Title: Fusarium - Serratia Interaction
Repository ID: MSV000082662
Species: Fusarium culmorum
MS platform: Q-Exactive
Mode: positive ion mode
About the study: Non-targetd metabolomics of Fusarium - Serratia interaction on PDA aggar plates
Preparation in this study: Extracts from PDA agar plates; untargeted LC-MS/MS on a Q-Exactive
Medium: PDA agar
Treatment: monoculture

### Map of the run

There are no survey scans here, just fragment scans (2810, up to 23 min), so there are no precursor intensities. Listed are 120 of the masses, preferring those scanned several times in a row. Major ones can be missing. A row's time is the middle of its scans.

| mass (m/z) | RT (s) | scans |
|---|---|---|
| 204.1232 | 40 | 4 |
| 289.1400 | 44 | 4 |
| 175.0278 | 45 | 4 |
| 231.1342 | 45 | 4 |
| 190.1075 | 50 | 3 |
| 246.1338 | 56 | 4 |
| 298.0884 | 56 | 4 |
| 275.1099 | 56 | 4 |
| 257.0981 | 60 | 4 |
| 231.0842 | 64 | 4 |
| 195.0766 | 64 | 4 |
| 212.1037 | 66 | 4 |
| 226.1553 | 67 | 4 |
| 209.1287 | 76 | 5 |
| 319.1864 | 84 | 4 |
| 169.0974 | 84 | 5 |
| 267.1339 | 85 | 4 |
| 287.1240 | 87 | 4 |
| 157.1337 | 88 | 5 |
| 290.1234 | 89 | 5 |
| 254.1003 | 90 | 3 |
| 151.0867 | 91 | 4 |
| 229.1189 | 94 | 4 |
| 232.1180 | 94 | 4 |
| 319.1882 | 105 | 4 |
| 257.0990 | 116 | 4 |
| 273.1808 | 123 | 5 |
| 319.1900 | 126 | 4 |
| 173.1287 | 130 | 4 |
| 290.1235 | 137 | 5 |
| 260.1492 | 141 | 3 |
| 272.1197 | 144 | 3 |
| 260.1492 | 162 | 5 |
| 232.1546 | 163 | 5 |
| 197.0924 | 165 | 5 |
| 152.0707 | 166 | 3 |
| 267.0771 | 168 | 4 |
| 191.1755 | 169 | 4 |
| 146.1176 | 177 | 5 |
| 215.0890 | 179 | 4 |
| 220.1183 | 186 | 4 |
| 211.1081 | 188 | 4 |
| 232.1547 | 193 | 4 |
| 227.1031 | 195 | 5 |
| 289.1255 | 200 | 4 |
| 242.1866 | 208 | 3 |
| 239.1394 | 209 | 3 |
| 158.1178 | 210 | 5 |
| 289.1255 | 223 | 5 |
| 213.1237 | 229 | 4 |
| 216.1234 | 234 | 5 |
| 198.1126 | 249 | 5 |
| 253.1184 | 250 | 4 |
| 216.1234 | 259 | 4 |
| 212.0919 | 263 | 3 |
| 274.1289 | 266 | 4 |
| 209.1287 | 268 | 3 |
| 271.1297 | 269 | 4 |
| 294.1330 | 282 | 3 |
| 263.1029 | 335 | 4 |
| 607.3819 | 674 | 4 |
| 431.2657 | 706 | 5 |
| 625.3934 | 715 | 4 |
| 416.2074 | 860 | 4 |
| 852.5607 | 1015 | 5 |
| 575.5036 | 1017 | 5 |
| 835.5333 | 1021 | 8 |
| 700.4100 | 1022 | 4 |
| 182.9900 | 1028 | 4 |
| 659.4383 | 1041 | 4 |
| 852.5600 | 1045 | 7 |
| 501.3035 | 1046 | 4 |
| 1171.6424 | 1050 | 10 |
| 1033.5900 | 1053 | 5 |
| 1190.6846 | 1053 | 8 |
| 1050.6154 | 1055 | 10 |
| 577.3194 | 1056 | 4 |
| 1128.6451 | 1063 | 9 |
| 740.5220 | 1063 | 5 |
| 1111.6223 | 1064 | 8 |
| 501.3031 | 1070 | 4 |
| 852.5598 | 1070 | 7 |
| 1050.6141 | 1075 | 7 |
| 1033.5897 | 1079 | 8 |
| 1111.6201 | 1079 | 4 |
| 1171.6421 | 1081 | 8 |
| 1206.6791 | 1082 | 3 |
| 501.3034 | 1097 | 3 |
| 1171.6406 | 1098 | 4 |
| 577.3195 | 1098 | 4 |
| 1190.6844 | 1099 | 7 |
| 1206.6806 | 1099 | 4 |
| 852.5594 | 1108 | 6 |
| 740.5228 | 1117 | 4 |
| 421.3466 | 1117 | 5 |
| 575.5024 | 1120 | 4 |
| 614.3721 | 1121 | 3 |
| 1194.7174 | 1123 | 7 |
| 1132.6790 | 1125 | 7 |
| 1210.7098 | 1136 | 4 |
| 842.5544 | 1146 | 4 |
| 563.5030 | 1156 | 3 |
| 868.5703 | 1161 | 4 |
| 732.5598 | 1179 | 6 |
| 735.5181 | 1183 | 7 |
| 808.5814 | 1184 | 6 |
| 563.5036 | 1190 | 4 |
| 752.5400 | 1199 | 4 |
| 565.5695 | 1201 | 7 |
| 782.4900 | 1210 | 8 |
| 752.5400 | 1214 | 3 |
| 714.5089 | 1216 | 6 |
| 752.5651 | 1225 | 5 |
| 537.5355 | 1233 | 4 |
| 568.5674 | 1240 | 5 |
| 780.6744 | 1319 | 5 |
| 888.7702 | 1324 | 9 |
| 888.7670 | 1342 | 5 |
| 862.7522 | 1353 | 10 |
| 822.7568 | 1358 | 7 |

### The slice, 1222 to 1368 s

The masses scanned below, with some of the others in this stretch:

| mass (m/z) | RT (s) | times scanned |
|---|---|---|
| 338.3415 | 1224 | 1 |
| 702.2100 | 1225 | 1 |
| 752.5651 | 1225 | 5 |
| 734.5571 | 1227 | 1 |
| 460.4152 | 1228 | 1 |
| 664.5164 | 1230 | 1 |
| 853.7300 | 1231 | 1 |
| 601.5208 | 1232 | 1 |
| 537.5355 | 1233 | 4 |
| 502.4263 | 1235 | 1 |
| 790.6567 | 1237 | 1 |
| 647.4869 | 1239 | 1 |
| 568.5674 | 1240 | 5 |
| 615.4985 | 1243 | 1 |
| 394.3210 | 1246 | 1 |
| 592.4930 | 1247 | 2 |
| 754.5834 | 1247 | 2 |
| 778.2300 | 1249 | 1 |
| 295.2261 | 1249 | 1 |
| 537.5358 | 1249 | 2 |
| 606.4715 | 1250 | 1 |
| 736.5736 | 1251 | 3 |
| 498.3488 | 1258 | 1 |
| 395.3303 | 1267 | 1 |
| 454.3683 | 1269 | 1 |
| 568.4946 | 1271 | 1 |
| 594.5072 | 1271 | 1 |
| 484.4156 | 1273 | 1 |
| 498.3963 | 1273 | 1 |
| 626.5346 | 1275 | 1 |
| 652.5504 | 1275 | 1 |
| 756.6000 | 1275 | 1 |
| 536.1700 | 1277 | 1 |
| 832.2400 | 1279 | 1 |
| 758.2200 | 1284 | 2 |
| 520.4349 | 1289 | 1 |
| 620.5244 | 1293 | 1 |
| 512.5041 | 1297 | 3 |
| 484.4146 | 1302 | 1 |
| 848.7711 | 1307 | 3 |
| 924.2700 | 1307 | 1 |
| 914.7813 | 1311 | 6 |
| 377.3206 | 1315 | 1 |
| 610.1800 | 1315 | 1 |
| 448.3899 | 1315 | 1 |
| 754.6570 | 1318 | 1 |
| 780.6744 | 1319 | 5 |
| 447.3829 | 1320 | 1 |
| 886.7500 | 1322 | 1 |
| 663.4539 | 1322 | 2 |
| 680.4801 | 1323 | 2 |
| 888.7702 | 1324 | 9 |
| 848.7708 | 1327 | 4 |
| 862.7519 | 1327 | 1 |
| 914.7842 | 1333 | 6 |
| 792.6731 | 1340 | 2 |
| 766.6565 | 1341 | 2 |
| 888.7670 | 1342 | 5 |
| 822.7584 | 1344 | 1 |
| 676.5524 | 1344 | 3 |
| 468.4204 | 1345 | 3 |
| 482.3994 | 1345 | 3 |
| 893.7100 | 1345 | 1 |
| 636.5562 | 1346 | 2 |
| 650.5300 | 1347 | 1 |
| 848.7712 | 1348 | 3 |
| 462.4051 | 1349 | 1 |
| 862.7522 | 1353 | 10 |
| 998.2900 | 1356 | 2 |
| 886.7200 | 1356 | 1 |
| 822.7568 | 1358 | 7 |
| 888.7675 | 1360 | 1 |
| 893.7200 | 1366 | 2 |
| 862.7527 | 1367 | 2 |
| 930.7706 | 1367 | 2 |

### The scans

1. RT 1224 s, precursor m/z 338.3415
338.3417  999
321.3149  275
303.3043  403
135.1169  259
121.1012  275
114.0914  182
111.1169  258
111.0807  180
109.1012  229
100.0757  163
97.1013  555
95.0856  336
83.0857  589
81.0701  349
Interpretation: C22H44NO+; most likely C22H43NO as [M+H]+. No structure assigned. Confidence 0.97. Likely class: Fatty Acyls.
Peak assignments:
338.3417 = C22H44NO+ (precursor)
321.3149 = C22H41O+ (loss of NH3)
303.3043 = C22H39+ (loss of H2O + NH3)
135.1169 = C10H15+
121.1012 = C9H13+
114.0914 = C6H12NO+
111.1169 = C8H15+
111.0807 = C7H11O+
109.1012 = C8H13+
100.0757 = C5H10NO+
97.1013 = C7H13+
95.0856 = C7H11+
83.0857 = C6H11+
81.0701 = C6H9+

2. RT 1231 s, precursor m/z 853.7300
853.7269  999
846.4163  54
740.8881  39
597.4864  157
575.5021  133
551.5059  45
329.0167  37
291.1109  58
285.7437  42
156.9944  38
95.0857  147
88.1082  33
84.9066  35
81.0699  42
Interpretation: C55H97O6+; most likely C55H96O6 as [M+H]+. No structure assigned. Confidence 0.74. Likely class: Glycerolipids.
Peak assignments:
853.7269 = C55H97O6+ (precursor)
597.4864 = C39H65O4+
575.5021 = C37H67O4+
551.5059 = C35H67O4+
95.0857 = C7H11+
81.0699 = C6H9+

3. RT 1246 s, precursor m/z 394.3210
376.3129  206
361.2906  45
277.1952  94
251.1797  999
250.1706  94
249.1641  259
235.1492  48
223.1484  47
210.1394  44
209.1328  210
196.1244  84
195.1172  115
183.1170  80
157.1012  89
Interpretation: Tentative formulas, best first: C26H40N3+, score 0.15. By mass alone: 157.1012 C12H13+.

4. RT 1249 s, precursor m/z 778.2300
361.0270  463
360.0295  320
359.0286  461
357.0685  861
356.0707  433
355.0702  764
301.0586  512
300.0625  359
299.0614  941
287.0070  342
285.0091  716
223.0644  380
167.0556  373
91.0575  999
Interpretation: Reads as siloxane background ion. Confidence 0.95.

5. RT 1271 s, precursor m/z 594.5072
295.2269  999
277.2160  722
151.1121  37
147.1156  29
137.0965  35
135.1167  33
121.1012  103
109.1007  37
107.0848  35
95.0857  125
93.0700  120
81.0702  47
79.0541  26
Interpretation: C36H68NO5+; most likely C36H64O5 as [M+NH4]+. No structure assigned. Confidence 0.88.
Peak assignments:
295.2269 = C18H31O3+
277.2160 = C18H29O2+
121.1012 = C9H13+
95.0857 = C7H11+
93.0700 = C7H9+
81.0702 = C6H9+

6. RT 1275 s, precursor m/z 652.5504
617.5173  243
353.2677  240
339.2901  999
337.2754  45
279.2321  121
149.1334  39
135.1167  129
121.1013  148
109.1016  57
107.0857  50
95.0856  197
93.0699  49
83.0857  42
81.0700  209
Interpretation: Best ion formula, uncertain: C39H74NO6+.
Peak assignments:
353.2677 = C21H37O4+
339.2901 = C21H39O3+
337.2754 = C21H37O3+
279.2321 = C18H31O2+
135.1167 = C10H15+
121.1013 = C9H13+
109.1016 = C8H13+
107.0857 = C8H11+
95.0856 = C7H11+
93.0699 = C7H9+
83.0857 = C6H11+
81.0700 = C6H9+

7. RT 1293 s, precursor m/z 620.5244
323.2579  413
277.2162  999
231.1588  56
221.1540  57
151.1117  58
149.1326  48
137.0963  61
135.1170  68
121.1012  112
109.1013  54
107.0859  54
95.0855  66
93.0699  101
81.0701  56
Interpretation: Tentative formulas, best first: C38H70NO5+, score 0.87. Top candidate: [M+NH4]+ of C38H66O5. If C38H70NO5+: peaks explained: 323.2579 C20H35O3+, 277.2162 C18H29O2+, 231.1588 C12H23O4+, 221.1540 C14H21O2+, 151.1117 C10H15O+, 149.1326 C11H17+, 137.0963 C9H13O+, 135.1170 C10H15+, 121.1012 C9H13+, 109.1013 C8H13+, 107.0859 C8H11+, 95.0855 C7H11+, 93.0699 C7H9+, 81.0701 C6H9+.

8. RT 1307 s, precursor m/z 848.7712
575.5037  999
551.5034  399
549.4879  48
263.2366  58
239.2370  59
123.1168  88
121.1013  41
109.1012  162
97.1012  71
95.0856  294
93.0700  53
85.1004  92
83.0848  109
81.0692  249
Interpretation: triacylglycerol; TG 50:2; C53H98O6; [M+NH4]+. Only the total of carbons and double bonds is known.
Peak assignments:
575.5037 = C37H67O4+
551.5034 = C35H67O4+
549.4879 = C35H65O4+
263.2366 = C18H31O+
239.2370 = C16H31O+
123.1168 = C9H15+
121.1013 = C9H13+
109.1012 = C8H13+
97.1012 = C7H13+
95.0856 = C7H11+
93.0700 = C7H9+
85.1004 = C6H13+
83.0848 = C6H11+
81.0692 = C6H9+

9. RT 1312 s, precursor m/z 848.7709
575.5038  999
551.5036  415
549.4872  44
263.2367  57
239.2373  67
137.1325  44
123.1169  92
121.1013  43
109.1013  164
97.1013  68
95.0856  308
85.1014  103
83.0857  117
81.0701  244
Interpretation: [M+NH4]+ of TG 50:2, C53H98O6 (rule-based lipid annotation). Only the total of carbons and double bonds is known.
Peak assignments:
575.5038 = C37H67O4+
551.5036 = C35H67O4+
549.4872 = C35H65O4+
263.2367 = C18H31O+
239.2373 = C16H31O+
137.1325 = C10H17+
123.1169 = C9H15+
121.1013 = C9H13+
109.1013 = C8H13+
97.1013 = C7H13+
95.0856 = C7H11+
85.1014 = C6H13+
83.0857 = C6H11+
81.0701 = C6H9+

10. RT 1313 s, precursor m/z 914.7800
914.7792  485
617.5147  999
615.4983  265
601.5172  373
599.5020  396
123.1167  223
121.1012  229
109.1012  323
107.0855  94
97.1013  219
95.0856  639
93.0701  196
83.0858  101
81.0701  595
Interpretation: Ion formula C57H104NO7+; adduct and structure open. Confidence 0.93.
Peak assignments:
914.7792 = C57H104NO7+ (precursor)
617.5147 = C39H69O5+
615.4983 = C39H67O5+
601.5172 = C39H69O4+
599.5020 = C39H67O4+
123.1167 = C9H15+
121.1012 = C9H13+
109.1012 = C8H13+
107.0855 = C8H11+
97.1013 = C7H13+
95.0856 = C7H11+
93.0701 = C7H9+
83.0858 = C6H11+
81.0701 = C6H9+

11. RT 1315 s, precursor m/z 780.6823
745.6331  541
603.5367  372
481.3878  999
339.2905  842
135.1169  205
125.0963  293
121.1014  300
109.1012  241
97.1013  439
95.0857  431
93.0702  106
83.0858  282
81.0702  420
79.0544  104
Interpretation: By mass alone: 135.1169 C10H15+, 125.0963 C8H13O+, 121.1014 C9H13+, 109.1012 C8H13+, 97.1013 C7H13+, 95.0857 C7H11+, 93.0702 C7H9+, 83.0858 C6H11+, 81.0702 C6H9+, 79.0544 C6H7+.

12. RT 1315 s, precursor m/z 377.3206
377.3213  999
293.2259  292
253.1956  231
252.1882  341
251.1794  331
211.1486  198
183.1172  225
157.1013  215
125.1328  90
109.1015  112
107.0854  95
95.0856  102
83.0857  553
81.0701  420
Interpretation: Ion formula C28H41+; adduct and structure open. Confidence 0.94. Likely class: Steroids and steroid derivatives.
Candidates, with the chance of each:
0.10 CC(C)C(C)C=CC(C)C1CCC2C3=CC=C4C=CCCC4(C)C3=CCC21C as [M+H]+
0.03 1alpha-hydroxyvitamin D2, C=C1C(=CC=C2CCCC3(C)C2CCC3C(C)C=CC(C)C(C)C)CC(O)CC1O as [M+H-2H2O]+
0.87 other
Peak assignments:
377.3213 = C28H41+ (precursor)
293.2259 = C22H29+ (loss of C6H12)
253.1956 = C19H25+
252.1882 = C19H24+•
251.1794 = C19H23+
211.1486 = C16H19+
183.1172 = C14H15+
157.1013 = C12H13+
125.1328 = C9H17+
109.1015 = C8H13+
107.0854 = C8H11+
95.0856 = C7H11+
83.0857 = C6H11+
81.0701 = C6H9+

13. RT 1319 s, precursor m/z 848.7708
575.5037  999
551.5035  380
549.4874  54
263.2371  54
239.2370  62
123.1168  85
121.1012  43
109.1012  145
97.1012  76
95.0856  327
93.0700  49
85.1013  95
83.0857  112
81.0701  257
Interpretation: Lipid: TG 50:2 (C53H98O6, [M+NH4]+). Sum composition; the individual chains are not resolved.
Peak assignments:
575.5037 = C37H67O4+
551.5035 = C35H67O4+
549.4874 = C35H65O4+
263.2371 = C18H31O+
239.2370 = C16H31O+
123.1168 = C9H15+
121.1012 = C9H13+
109.1012 = C8H13+
97.1012 = C7H13+
95.0856 = C7H11+
93.0700 = C7H9+
85.1013 = C6H13+
83.0857 = C6H11+
81.0701 = C6H9+

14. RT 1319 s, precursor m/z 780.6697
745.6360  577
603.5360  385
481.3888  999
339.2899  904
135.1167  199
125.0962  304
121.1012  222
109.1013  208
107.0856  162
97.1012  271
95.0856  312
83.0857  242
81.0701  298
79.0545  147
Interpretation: C47H90NO7+; most likely C47H86O7 as [M+NH4]+. No structure assigned. Confidence 0.98. Likely class: Glycerolipids.
Peak assignments:
745.6360 = C47H85O6+ (loss of H2O + NH3)
603.5360 = C39H71O4+
481.3888 = C29H53O5+
339.2899 = C21H39O3+
135.1167 = C10H15+
125.0962 = C8H13O+
121.1012 = C9H13+
109.1013 = C8H13+
107.0856 = C8H11+
97.1012 = C7H13+
95.0856 = C7H11+
83.0857 = C6H11+
81.0701 = C6H9+
79.0545 = C6H7+

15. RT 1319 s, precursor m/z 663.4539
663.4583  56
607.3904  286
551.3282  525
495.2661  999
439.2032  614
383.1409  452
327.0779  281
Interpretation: Likely Tris(2,4-di-tert-butylphenyl)phosphate, CC(C)(C)c1ccc(OP(=O)(Oc2ccc(C(C)(C)C)cc2C(C)(C)C)Oc2ccc(C(C)(C)C)cc2C(C)(C)C)c(C(C)(C)C)c1 (C42H63O4P, [M+H]+). Confidence 0.77.
Candidates for C42H63O4P [M+H]+, with the chance of each:
0.77 Tris(2,4-di-tert-butylphenyl)phosphate, CC(C)(C)c1ccc(OP(=O)(Oc2ccc(C(C)(C)C)cc2C(C)(C)C)Oc2ccc(C(C)(C)C)cc2C(C)(C)C)c(C(C)(C)C)c1
0.04 tris(3,5-ditert-butylphenyl) phosphate, CC(C)(C)c1cc(OP(=O)(Oc2cc(C(C)(C)C)cc(C(C)(C)C)c2)Oc2cc(C(C)(C)C)cc(C(C)(C)C)c2)cc(C(C)(C)C)c1
0.19 other
Peak assignments:
663.4583 = C42H64O4P+ (precursor)
607.3904 = C38H56O4P+ (loss of C4H8)
551.3282 = C34H48O4P+
495.2661 = C30H40O4P+
439.2032 = C26H32O4P+
383.1409 = C22H24O4P+
327.0779 = C18H16O4P+

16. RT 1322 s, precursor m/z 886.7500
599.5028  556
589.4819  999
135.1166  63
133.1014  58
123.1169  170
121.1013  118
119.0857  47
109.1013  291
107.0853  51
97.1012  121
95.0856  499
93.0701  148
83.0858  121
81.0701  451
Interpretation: Best ion formula, uncertain: C55H100NO7+.
Peak assignments:
599.5028 = C39H67O4+
589.4819 = C37H65O5+
135.1166 = C10H15+
133.1014 = C10H13+
123.1169 = C9H15+
121.1013 = C9H13+
119.0857 = C9H11+
109.1013 = C8H13+
107.0853 = C8H11+
97.1012 = C7H13+
95.0856 = C7H11+
93.0701 = C7H9+
83.0858 = C6H11+
81.0701 = C6H9+

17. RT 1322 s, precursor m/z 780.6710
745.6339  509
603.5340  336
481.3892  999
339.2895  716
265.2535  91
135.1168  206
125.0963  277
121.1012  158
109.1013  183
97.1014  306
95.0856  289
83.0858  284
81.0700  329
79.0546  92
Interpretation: C47H90NO7+; most likely C47H86O7 as [M+NH4]+. No structure assigned. Confidence 0.98. Likely class: Glycerolipids.
Peak assignments:
745.6339 = C47H85O6+ (loss of H2O + NH3)
603.5340 = C39H71O4+
481.3892 = C29H53O5+
339.2895 = C21H39O3+
265.2535 = C18H33O+
135.1168 = C10H15+
125.0963 = C8H13O+
121.1012 = C9H13+
109.1013 = C8H13+
97.1014 = C7H13+
95.0856 = C7H11+
83.0858 = C6H11+
81.0700 = C6H9+
79.0546 = C6H7+

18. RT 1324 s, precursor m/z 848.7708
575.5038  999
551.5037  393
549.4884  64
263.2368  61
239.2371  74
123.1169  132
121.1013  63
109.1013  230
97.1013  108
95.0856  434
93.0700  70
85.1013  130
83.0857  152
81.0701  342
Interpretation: [M+NH4]+ of TG 50:2, C53H98O6 (rule-based lipid annotation). Only the total of carbons and double bonds is known.
Peak assignments:
575.5038 = C37H67O4+
551.5037 = C35H67O4+
549.4884 = C35H65O4+
263.2368 = C18H31O+
239.2371 = C16H31O+
123.1169 = C9H15+
121.1013 = C9H13+
109.1013 = C8H13+
97.1013 = C7H13+
95.0856 = C7H11+
93.0700 = C7H9+
85.1013 = C6H13+
83.0857 = C6H11+
81.0701 = C6H9+

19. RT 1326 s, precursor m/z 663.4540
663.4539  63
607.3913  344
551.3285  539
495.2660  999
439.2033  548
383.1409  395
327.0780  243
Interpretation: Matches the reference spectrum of Tris(2,4-di-tert-butylphenyl)phosphate. Formula C42H63O4P, ion [M+H]+, structure CC(C)(C)c1ccc(OP(=O)(Oc2ccc(C(C)(C)C)cc2C(C)(C)C)Oc2ccc(C(C)(C)C)cc2C(C)(C)C)c(C(C)(C)C)c1. Stereochemistry is not determined.
Peak assignments:
663.4539 = C42H64O4P+ (precursor)
607.3913 = C38H56O4P+ (loss of C4H8)
551.3285 = C34H48O4P+
495.2660 = C30H40O4P+
439.2033 = C26H32O4P+
383.1409 = C22H24O4P+

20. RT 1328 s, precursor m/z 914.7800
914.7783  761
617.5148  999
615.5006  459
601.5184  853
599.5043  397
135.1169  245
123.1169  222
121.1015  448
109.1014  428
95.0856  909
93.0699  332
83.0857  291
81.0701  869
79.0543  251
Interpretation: Ion formula C57H104NO7+; adduct and structure open. Confidence 0.93.
Peak assignments:
914.7783 = C57H104NO7+ (precursor)
617.5148 = C39H69O5+
615.5006 = C39H67O5+
601.5184 = C39H69O4+
599.5043 = C39H67O4+
135.1169 = C10H15+
123.1169 = C9H15+
121.1015 = C9H13+
109.1014 = C8H13+
95.0856 = C7H11+
93.0699 = C7H9+
83.0857 = C6H11+
81.0701 = C6H9+
79.0543 = C6H7+

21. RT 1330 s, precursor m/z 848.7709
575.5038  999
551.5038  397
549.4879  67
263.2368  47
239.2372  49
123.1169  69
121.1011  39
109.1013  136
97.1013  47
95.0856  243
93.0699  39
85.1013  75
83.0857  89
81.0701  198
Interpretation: triacylglycerol; TG 50:2; C53H98O6; [M+NH4]+. Sum composition; the individual chains are not resolved.
Peak assignments:
575.5038 = C37H67O4+
551.5038 = C35H67O4+
549.4879 = C35H65O4+
263.2368 = C18H31O+
239.2372 = C16H31O+
123.1169 = C9H15+
109.1013 = C8H13+
97.1013 = C7H13+
95.0856 = C7H11+
85.1013 = C6H13+
83.0857 = C6H11+
81.0701 = C6H9+

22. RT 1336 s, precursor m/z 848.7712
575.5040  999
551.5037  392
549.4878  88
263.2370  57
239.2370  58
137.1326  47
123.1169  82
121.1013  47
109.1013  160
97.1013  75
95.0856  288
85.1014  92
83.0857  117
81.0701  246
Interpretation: triacylglycerol; TG 50:2; C53H98O6; [M+NH4]+. Only the total of carbons and double bonds is known.
Peak assignments:
575.5040 = C37H67O4+
551.5037 = C35H67O4+
549.4878 = C35H65O4+
263.2370 = C18H31O+
239.2370 = C16H31O+
137.1326 = C10H17+
123.1169 = C9H15+
121.1013 = C9H13+
109.1013 = C8H13+
97.1013 = C7H13+
95.0856 = C7H11+
85.1014 = C6H13+
83.0857 = C6H11+
81.0701 = C6H9+

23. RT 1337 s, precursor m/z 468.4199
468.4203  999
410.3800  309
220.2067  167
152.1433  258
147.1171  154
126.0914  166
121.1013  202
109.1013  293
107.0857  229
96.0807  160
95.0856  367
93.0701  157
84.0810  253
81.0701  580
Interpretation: C32H54NO+; most likely C32H53NO as [M+H]+. No structure assigned. Confidence 0.86.
Peak assignments:
468.4203 = C32H54NO+ (precursor)
410.3800 = C29H48N+ (loss of C3H6O)
220.2067 = C15H26N+
152.1433 = C10H18N+
147.1171 = C11H15+
126.0914 = C7H12NO+
121.1013 = C9H13+
109.1013 = C8H13+
107.0857 = C8H11+
96.0807 = C6H10N+
95.0856 = C7H11+
93.0701 = C7H9+
84.0810 = C5H10N+
81.0701 = C6H9+

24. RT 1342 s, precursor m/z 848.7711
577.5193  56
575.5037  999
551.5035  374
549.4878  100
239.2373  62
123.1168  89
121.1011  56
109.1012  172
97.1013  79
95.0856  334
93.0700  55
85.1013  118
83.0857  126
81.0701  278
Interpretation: Lipid: TG 50:2 (C53H98O6, [M+NH4]+). Sum composition; the individual chains are not resolved.
Peak assignments:
577.5193 = C37H69O4+
575.5037 = C37H67O4+
551.5035 = C35H67O4+
549.4878 = C35H65O4+
239.2373 = C16H31O+
123.1168 = C9H15+
121.1011 = C9H13+
109.1012 = C8H13+
97.1013 = C7H13+
95.0856 = C7H11+
93.0700 = C7H9+
85.1013 = C6H13+
83.0857 = C6H11+
81.0701 = C6H9+

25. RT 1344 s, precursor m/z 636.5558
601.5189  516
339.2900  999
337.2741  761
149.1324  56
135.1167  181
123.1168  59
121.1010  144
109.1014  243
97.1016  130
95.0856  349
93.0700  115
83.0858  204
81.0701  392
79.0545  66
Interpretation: Fragments are those of a diacylglycerol. Mass fits DG 18:1_18:2, C39H70O5, as [M+NH4]+.
Peak assignments:
601.5189 = C39H69O4+ (loss of H2O + NH3)
339.2900 = C21H39O3+
337.2741 = C21H37O3+
149.1324 = C11H17+
135.1167 = C10H15+
123.1168 = C9H15+
121.1010 = C9H13+
109.1014 = C8H13+
97.1016 = C7H13+
95.0856 = C7H11+
93.0700 = C7H9+
83.0858 = C6H11+
81.0701 = C6H9+
79.0545 = C6H7+

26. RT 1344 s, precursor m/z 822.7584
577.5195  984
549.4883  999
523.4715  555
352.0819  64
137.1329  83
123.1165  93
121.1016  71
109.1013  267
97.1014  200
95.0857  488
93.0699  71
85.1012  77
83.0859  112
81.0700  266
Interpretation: triacylglycerol; TG 48:1; C51H96O6; [M+NH4]+.
Peak assignments:
577.5195 = C37H69O4+
549.4883 = C35H65O4+
523.4715 = C33H63O4+
137.1329 = C10H17+
123.1165 = C9H15+
121.1016 = C9H13+
109.1013 = C8H13+
97.1014 = C7H13+
95.0857 = C7H11+
93.0699 = C7H9+
85.1012 = C6H13+
83.0859 = C6H11+
81.0700 = C6H9+

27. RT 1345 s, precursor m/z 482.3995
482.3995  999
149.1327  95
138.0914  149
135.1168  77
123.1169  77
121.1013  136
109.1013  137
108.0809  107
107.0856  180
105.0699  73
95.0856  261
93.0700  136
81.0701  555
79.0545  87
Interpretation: C32H52NO2+; most likely C32H51NO2 as [M+H]+. No structure assigned. Confidence 0.77.
Peak assignments:
482.3995 = C32H52NO2+ (precursor)
149.1327 = C11H17+
138.0914 = C8H12NO+
135.1168 = C10H15+
123.1169 = C9H15+
121.1013 = C9H13+
109.1013 = C8H13+
108.0809 = C7H10N+
107.0856 = C8H11+
105.0699 = C8H9+
95.0856 = C7H11+
93.0700 = C7H9+
81.0701 = C6H9+
79.0545 = C6H7+

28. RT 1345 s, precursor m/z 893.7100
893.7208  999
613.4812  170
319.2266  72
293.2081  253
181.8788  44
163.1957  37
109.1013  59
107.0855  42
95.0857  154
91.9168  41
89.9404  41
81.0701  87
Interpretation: By mass alone: 109.1013 C8H13+, 107.0855 C8H11+, 95.0857 C7H11+, 81.0701 C6H9+.

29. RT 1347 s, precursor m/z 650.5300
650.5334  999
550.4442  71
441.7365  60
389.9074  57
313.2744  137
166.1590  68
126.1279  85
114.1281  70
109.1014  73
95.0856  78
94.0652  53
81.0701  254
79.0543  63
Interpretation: Tentative formulas, best first: C34H72N3O8+, score 0.10. By mass alone: 166.1590 C11H20N+, 126.1279 C8H16N+, 114.1281 C7H16N+, 109.1014 C8H13+, 95.0856 C7H11+, 94.0652 C6H8N+, 81.0701 C6H9+, 79.0543 C6H7+.

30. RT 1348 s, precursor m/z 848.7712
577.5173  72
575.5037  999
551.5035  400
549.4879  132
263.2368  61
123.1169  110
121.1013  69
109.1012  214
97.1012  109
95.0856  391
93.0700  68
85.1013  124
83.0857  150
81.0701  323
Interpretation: [M+NH4]+ of TG 50:2, C53H98O6 (rule-based lipid annotation). Sum composition; the individual chains are not resolved.
Peak assignments:
577.5173 = C37H69O4+
575.5037 = C37H67O4+
551.5035 = C35H67O4+
549.4879 = C35H65O4+
263.2368 = C18H31O+
123.1169 = C9H15+
121.1013 = C9H13+
109.1012 = C8H13+
97.1012 = C7H13+
95.0856 = C7H11+
93.0700 = C7H9+
85.1013 = C6H13+
83.0857 = C6H11+
81.0701 = C6H9+

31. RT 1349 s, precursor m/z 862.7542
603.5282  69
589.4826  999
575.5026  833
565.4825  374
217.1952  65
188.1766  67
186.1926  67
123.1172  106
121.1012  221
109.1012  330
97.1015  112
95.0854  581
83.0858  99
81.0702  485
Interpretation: Ion C53H100NO7+; neutral C53H96O7, RDBE 6; structure open.
Peak assignments:
589.4826 = C37H65O5+
575.5026 = C37H67O4+
565.4825 = C35H65O5+
217.1952 = C16H25+
123.1172 = C9H15+
121.1012 = C9H13+
109.1012 = C8H13+
97.1015 = C7H13+
95.0854 = C7H11+
83.0858 = C6H11+
81.0702 = C6H9+

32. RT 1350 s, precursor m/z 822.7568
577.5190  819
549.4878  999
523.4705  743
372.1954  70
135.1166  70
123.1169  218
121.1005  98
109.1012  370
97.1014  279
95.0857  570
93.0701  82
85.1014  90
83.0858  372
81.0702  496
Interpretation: Lipid: TG 48:1 (C51H96O6, [M+NH4]+).
Peak assignments:
577.5190 = C37H69O4+
549.4878 = C35H65O4+
523.4705 = C33H63O4+
135.1166 = C10H15+
123.1169 = C9H15+
121.1005 = C9H13+
109.1012 = C8H13+
97.1014 = C7H13+
95.0857 = C7H11+
93.0701 = C7H9+
85.1014 = C6H13+
83.0858 = C6H11+
81.0702 = C6H9+

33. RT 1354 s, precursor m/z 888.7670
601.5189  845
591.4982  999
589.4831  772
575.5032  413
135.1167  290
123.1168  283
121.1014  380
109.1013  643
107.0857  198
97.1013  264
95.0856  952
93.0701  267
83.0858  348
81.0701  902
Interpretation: Best ion formula, uncertain: C55H102NO7+.
Peak assignments:
601.5189 = C39H69O4+
591.4982 = C37H67O5+
589.4831 = C37H65O5+
575.5032 = C37H67O4+
135.1167 = C10H15+
123.1168 = C9H15+
121.1014 = C9H13+
109.1013 = C8H13+
107.0857 = C8H11+
97.1013 = C7H13+
95.0856 = C7H11+
93.0701 = C7H9+
83.0858 = C6H11+
81.0701 = C6H9+

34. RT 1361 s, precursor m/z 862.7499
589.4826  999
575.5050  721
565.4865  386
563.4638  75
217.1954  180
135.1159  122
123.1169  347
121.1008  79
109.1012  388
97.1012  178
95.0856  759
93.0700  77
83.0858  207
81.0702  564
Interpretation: C53H100NO7+; most likely C53H96O7 as [M+NH4]+. No structure assigned. Confidence 0.95. Likely class: Glycerolipids.
Peak assignments:
589.4826 = C37H65O5+
575.5050 = C37H67O4+
217.1954 = C16H25+
123.1169 = C9H15+
121.1008 = C9H13+
109.1012 = C8H13+
97.1012 = C7H13+
95.0856 = C7H11+
93.0700 = C7H9+
83.0858 = C6H11+
81.0702 = C6H9+

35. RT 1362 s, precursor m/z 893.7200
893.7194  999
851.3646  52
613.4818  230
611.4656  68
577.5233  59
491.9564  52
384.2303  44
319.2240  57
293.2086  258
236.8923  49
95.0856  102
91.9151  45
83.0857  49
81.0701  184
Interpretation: Best ion formula, uncertain: C55H98NaO7+.
Peak assignments:
893.7194 = C55H98NaO7+ (precursor)
384.2303 = C24H32O4+•
319.2240 = C18H32NaO3+
293.2086 = C16H30NaO3+
95.0856 = C7H11+
83.0857 = C6H11+
81.0701 = C6H9+

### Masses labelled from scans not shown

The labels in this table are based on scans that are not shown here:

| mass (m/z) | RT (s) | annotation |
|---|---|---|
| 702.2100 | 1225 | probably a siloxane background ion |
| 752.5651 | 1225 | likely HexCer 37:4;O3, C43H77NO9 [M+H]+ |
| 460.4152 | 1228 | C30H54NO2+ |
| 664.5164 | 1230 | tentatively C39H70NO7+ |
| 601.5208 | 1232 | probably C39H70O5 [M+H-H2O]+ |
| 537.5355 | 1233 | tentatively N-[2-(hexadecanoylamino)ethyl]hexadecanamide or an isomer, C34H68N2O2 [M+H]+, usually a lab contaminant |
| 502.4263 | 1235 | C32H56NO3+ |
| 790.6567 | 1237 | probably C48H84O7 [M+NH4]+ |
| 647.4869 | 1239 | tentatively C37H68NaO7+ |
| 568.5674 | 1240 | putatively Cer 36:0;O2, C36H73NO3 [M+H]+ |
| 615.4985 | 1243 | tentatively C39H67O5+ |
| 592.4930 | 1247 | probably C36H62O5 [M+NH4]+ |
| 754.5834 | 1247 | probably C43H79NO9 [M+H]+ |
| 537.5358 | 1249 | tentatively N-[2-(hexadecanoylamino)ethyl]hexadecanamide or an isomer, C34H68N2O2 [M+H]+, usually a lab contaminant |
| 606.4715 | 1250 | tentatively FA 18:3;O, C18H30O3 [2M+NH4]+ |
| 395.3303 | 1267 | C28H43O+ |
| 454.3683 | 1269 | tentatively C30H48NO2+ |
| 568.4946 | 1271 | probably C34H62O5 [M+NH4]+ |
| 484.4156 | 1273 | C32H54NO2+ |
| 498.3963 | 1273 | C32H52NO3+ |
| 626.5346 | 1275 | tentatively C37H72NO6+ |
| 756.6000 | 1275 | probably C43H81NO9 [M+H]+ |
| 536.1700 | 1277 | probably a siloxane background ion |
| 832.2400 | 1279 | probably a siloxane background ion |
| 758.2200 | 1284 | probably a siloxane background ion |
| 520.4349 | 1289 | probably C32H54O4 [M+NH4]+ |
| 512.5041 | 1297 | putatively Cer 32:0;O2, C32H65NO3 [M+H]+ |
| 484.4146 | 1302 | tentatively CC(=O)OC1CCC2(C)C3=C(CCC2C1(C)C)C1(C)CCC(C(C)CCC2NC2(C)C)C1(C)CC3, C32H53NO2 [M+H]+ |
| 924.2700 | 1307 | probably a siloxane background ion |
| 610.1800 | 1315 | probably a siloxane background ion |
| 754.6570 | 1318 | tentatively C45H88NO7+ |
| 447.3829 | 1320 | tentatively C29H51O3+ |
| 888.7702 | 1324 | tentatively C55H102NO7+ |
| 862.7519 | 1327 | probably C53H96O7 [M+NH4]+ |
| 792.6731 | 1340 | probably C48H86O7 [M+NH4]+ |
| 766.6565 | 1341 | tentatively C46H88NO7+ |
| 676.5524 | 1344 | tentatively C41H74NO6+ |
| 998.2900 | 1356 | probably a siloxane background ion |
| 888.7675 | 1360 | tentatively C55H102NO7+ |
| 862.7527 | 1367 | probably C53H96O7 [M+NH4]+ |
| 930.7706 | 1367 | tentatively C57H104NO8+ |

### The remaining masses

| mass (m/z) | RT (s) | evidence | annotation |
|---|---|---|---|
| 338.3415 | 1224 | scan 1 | probably C22H43NO [M+H]+ |
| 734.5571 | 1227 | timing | probably [M+H-H2O]+ of the molecule that gives 752.5651 (likely HexCer 37:4;O3) |
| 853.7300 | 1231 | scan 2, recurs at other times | probably C55H96O6 [M+H]+ (perhaps background, or a peak's tail) |
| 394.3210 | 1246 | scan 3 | not assigned |
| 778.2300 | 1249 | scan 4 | probably a siloxane background ion |
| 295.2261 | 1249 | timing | probably [M+H]+ of the molecule that gives 606.4715 (tentatively FA 18:3;O) |
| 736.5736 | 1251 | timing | probably [M+H-H2O]+ of the molecule that gives 754.5834 (C43H79NO9) |
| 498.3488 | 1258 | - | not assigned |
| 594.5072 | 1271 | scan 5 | probably C36H64O5 [M+NH4]+ |
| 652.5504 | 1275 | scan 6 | tentatively C39H74NO6+ |
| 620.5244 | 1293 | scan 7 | not assigned |
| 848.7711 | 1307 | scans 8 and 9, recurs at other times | TG 50:2, C53H98O6 [M+NH4]+ (perhaps background, or a peak's tail) |
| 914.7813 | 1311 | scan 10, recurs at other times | C57H104NO7+ (perhaps background, or a peak's tail) |
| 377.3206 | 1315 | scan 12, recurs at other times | C28H41+ (perhaps background, or a peak's tail) |
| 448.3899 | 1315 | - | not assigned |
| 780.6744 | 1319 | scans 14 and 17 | probably C47H86O7 [M+NH4]+ |
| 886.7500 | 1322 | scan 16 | tentatively C55H100NO7+ |
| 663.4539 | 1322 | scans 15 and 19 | likely Tris(2,4-di-tert-butylphenyl)phosphate, C42H63O4P [M+H]+, usually a lab contaminant |
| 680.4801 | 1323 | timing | probably [M+NH4]+ of the molecule that gives 663.4539 (likely Tris(2,4-di-tert-butylphenyl)phosphate), usually a lab contaminant |
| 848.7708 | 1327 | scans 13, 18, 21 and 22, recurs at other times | TG 50:2, C53H98O6 [M+NH4]+ (perhaps background, or a peak's tail) |
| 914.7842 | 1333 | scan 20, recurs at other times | C57H104NO7+ (perhaps background, or a peak's tail) |
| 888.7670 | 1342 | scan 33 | tentatively C55H102NO7+ |
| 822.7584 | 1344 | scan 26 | TG 48:1, C51H96O6 [M+NH4]+ |
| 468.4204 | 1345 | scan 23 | probably C32H53NO [M+H]+ |
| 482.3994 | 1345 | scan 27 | probably C32H51NO2 [M+H]+ |
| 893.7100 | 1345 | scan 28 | not assigned |
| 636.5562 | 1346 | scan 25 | DG 18:1_18:2, C39H70O5 [M+NH4]+ |
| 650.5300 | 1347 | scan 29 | not assigned |
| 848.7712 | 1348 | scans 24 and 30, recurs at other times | TG 50:2, C53H98O6 [M+NH4]+ (perhaps background, or a peak's tail) |
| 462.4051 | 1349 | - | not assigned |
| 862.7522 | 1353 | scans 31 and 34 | probably C53H96O7 [M+NH4]+ |
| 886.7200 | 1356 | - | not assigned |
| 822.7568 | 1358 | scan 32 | TG 48:1, C51H96O6 [M+NH4]+ |
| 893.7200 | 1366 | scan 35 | tentatively C55H98NaO7+ |

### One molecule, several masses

- At 1225 s, 2 masses probably come from one molecule, likely HexCer 37:4;O3 (C43H77NO9): 752.5651 [M+H]+ and 734.5571 [M+H-H2O]+.
- At 1247 s, 2 masses probably come from one molecule, C43H79NO9: 754.5834 [M+H]+ and 736.5736 [M+H-H2O]+.
- At 1250 s, 2 masses probably come from one molecule, tentatively FA 18:3;O (C18H30O3): 606.4715 [2M+NH4]+ and 295.2261 [M+H]+.
- At 1322 s, 2 masses probably come from one molecule, likely Tris(2,4-di-tert-butylphenyl)phosphate (C42H63O4P), usually a lab contaminant: 663.4539 [M+H]+ and 680.4801 [M+NH4]+.